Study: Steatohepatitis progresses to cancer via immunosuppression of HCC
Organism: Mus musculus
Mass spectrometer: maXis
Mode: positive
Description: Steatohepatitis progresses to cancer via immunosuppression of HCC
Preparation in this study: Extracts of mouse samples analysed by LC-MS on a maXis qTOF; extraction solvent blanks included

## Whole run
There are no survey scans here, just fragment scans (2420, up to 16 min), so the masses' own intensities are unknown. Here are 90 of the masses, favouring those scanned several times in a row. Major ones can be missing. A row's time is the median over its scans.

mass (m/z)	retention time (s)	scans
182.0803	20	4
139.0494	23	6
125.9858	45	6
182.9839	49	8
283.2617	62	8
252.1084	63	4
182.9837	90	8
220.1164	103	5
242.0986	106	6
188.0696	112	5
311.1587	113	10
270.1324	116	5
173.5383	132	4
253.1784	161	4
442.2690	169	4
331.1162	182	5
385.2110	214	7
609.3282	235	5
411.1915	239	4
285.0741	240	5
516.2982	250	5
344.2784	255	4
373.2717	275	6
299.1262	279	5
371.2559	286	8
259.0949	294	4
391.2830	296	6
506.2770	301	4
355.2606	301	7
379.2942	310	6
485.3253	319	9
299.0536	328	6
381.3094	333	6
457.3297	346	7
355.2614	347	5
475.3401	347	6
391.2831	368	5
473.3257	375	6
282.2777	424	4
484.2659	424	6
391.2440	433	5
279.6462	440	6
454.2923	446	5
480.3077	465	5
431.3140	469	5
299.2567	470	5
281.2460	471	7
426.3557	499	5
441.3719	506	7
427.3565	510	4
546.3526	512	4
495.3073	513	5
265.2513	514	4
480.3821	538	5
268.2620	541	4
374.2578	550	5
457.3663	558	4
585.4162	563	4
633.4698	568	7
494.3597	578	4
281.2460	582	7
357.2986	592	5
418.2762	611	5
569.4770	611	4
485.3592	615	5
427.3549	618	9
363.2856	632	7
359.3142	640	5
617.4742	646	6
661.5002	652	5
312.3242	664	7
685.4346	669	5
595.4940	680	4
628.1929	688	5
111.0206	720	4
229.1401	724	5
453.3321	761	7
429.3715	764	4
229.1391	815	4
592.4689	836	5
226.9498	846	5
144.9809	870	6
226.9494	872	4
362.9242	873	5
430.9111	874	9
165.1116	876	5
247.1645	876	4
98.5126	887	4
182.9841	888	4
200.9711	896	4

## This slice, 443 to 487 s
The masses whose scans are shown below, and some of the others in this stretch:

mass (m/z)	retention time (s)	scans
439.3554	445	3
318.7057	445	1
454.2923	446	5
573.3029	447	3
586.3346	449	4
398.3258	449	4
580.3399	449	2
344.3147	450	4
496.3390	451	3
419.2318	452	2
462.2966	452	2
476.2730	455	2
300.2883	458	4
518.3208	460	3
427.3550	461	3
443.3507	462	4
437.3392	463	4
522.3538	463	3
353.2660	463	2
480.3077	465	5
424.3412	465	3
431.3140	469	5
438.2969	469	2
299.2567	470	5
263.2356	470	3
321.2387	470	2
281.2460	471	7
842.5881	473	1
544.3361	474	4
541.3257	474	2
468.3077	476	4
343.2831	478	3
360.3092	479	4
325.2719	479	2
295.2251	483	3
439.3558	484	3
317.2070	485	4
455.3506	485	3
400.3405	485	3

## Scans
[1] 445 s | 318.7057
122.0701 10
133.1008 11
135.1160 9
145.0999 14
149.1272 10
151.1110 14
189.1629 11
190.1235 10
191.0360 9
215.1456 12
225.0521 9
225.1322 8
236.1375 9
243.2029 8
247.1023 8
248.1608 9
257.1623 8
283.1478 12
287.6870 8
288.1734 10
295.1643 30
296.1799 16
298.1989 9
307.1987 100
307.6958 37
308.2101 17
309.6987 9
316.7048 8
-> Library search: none. No formula scored well.

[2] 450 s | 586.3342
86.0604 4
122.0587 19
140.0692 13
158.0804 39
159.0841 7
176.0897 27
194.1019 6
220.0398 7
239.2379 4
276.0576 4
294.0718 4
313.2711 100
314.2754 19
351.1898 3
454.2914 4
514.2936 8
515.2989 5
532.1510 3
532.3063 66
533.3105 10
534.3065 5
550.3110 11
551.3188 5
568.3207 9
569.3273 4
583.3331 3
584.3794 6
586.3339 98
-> Assigned product ions: 313.2711 C19H37O3+, 176.0897 C7H14NO4+, 158.0804 C7H12NO3+, 122.0587 C7H8NO+. C26H53NO11P+; most likely C26H52NO11P as [M+H]+. No structure assigned. Confidence 0.78. Likely class: Glycerophospholipids.

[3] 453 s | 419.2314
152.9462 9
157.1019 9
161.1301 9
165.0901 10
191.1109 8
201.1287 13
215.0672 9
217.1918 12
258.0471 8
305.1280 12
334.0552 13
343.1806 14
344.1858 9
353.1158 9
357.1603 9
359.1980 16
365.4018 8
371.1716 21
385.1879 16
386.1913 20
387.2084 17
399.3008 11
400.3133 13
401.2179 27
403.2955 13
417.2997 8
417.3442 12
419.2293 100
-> Best ion formula, uncertain: C26H31N2O3+. A better scan would help confirm this.

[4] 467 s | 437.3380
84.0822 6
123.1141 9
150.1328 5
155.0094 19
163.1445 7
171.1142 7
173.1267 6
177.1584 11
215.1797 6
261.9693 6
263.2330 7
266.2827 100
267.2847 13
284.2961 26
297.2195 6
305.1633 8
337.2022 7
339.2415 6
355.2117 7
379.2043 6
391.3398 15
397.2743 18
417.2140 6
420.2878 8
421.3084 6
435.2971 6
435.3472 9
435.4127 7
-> Composition C30H45O2+; not identified further. A better scan would help confirm this. Much of the strong signal is not assigned to this ion.

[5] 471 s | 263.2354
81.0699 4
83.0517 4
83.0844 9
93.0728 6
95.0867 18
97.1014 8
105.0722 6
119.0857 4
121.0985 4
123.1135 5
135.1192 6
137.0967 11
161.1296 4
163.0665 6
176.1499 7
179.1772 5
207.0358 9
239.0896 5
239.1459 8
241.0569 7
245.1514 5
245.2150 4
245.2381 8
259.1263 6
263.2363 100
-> Composition C18H31O+; not identified further.

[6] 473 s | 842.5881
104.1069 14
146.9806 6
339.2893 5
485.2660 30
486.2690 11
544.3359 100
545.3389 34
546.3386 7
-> Tentatively the lipid PC 38:4;O2 (C46H84NO10P, [M+H]+). This spectrum alone may not be enough to confirm it. Confidence 0.58.

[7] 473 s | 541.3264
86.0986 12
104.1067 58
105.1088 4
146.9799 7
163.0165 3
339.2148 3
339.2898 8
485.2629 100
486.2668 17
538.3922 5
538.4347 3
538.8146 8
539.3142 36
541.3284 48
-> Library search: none. No formula scored well. Precursor loses C4H8 to 485.2629. Low-mass fragments fit 104.1067 C5H14NO+. Possible markers: 104.1067 (choline).

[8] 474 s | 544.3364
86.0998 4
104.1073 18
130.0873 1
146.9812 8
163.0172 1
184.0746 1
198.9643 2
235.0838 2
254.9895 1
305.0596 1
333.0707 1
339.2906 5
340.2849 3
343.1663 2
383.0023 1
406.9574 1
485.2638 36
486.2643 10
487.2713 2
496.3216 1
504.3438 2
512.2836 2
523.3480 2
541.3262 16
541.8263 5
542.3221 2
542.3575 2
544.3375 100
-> C26H52NNaO7P+; most likely C26H52NO7P as [M+Na]+. No structure assigned. Confidence 0.95. Likely class: Glycerophospholipids.

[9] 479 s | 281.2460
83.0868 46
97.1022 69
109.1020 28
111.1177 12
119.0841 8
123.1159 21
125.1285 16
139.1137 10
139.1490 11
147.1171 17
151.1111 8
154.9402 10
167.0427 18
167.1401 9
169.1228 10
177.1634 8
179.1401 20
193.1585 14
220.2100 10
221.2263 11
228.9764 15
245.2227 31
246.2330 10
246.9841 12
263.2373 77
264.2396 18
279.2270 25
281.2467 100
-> Composition C18H33O2+; not identified further. A better scan would help confirm this.

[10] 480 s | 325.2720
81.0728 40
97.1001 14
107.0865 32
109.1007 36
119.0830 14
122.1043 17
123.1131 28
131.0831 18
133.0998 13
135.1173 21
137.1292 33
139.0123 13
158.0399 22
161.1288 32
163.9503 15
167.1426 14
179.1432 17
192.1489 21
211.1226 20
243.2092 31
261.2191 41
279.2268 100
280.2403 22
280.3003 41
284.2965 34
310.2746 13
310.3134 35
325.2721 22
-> Assigned product ions: 261.2191 C18H29O+, 243.2092 C18H27+, 109.1007 C8H13+. Best ion formula, uncertain: C20H37O3+. Much of the strong signal is not assigned to this ion.

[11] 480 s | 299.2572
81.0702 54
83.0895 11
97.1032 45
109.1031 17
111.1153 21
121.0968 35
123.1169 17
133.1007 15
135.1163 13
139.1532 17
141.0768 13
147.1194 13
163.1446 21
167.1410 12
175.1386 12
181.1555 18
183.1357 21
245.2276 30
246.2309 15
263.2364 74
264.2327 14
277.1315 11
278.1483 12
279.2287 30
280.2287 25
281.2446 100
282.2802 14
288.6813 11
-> Fragment formulas: 281.2446 C18H33O2+, 263.2364 C18H31O+, 81.0702 C6H9+. Composition C18H35O3+; not identified further.

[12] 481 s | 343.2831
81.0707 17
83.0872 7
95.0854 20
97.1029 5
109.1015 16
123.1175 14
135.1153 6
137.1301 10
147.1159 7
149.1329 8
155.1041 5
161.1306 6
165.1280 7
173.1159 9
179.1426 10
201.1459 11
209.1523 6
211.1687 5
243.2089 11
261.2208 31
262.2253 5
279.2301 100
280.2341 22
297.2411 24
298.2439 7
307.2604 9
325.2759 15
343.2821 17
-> C20H39O4+; most likely C20H38O4 as [M+H]+. No structure assigned. Confidence 0.82. Likely class: Fatty Acyls.

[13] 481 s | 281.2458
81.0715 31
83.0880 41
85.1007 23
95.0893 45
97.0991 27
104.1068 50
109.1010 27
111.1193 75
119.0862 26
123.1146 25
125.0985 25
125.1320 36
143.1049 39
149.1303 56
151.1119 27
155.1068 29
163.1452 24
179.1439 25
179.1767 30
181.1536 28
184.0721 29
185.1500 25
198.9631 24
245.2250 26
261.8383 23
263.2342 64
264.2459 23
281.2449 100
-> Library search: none. No formula scored well. Precursor loses H2O to 263.2342, 2 H2O to 245.2250. Low-mass fragments fit 155.1068 C9H15O2+, 151.1119 C10H15O+, 125.1320 C9H17+, 109.1010 C8H13+, 85.1007 C6H13+.

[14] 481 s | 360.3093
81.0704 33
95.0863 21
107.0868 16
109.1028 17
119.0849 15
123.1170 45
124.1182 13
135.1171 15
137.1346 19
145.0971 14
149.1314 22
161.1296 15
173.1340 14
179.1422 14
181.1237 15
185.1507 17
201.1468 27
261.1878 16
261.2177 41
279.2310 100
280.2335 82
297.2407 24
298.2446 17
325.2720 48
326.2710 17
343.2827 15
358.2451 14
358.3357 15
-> Comes out with scan 12, and the two masses fit one molecule, C20H38O4, as [M+H]+ there and [M+NH4]+ here. That would make the ion C20H42NO4+.

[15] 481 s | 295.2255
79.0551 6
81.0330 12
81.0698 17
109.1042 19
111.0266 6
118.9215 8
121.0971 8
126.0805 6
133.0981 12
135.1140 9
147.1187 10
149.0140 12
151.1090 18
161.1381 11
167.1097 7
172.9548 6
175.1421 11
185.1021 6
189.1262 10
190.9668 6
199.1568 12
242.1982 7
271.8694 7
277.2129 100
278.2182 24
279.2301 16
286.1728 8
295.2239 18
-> Assigned product ions: 277.2129 C18H29O2+, 81.0698 C6H9+, 81.0330 C5H5O+. Composition C18H31O3+; not identified further.

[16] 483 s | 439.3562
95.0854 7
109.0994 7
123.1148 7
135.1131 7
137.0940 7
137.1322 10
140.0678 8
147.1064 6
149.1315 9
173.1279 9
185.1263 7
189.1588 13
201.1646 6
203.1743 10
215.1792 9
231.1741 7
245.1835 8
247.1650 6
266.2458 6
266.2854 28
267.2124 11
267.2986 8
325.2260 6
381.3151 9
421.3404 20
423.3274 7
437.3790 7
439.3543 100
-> Composition C30H47O2+; not identified further.

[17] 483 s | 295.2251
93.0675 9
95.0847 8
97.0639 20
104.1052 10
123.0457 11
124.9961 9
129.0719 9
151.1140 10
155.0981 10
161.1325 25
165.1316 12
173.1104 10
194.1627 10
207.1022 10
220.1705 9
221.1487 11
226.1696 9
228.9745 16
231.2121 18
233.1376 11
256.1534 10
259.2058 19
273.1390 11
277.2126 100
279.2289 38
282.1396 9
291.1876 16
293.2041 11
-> Assigned ions: 277.2126 C18H29O2+, 161.1325 C12H17+, 97.0639 C6H9O+. Composition C18H31O3+; not identified further.

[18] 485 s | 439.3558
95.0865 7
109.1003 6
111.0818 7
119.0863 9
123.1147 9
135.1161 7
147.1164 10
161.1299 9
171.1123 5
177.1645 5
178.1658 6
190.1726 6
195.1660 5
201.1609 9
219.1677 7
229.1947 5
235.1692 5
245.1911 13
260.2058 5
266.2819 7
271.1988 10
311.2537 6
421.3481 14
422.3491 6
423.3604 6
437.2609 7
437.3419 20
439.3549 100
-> Composition C30H47O2+; not identified further. A better scan would help confirm this.

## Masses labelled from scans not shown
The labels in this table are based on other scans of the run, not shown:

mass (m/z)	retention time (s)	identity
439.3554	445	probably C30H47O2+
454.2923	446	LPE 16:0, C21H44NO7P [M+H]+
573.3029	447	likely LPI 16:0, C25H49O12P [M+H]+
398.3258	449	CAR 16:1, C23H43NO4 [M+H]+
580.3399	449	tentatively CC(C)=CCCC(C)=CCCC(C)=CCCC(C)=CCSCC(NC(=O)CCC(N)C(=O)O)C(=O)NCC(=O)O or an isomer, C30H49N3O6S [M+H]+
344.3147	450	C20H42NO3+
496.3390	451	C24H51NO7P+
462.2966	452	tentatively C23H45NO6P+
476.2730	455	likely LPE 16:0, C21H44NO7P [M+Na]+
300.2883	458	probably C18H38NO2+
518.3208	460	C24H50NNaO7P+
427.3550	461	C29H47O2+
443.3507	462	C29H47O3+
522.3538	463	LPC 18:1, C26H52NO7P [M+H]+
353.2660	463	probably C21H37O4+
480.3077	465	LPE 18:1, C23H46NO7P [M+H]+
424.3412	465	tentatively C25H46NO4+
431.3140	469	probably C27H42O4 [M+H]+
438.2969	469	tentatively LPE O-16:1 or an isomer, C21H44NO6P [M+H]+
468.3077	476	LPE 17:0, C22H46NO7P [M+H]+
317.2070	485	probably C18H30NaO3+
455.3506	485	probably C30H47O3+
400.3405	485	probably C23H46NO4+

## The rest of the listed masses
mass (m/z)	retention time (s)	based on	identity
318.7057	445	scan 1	no label
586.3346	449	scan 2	probably C26H52NO11P [M+H]+
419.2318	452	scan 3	tentatively C26H31N2O3+
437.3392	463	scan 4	probably C30H45O2+ (the spectrum may be mixed)
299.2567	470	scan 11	probably C18H35O3+
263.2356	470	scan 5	probably C18H31O+
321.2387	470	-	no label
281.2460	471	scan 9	probably C18H33O2+
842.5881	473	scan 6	tentatively PC 38:4;O2, C46H84NO10P [M+H]+
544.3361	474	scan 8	probably C26H52NO7P [M+Na]+
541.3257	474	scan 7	no label
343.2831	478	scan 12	probably C20H38O4 [M+H]+
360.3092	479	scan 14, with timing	probably [M+NH4]+ of the molecule that gives 343.2831 (C20H38O4)
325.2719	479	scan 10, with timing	probably [M+H-H2O]+ of the molecule that gives 343.2831 (C20H38O4)
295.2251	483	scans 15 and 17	probably C18H31O3+
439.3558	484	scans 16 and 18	probably C30H47O2+

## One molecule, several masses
- At 478 s, 3 masses probably come from one molecule, C20H38O4: 343.2831 [M+H]+, 360.3092 [M+NH4]+ and 325.2719 [M+H-H2O]+.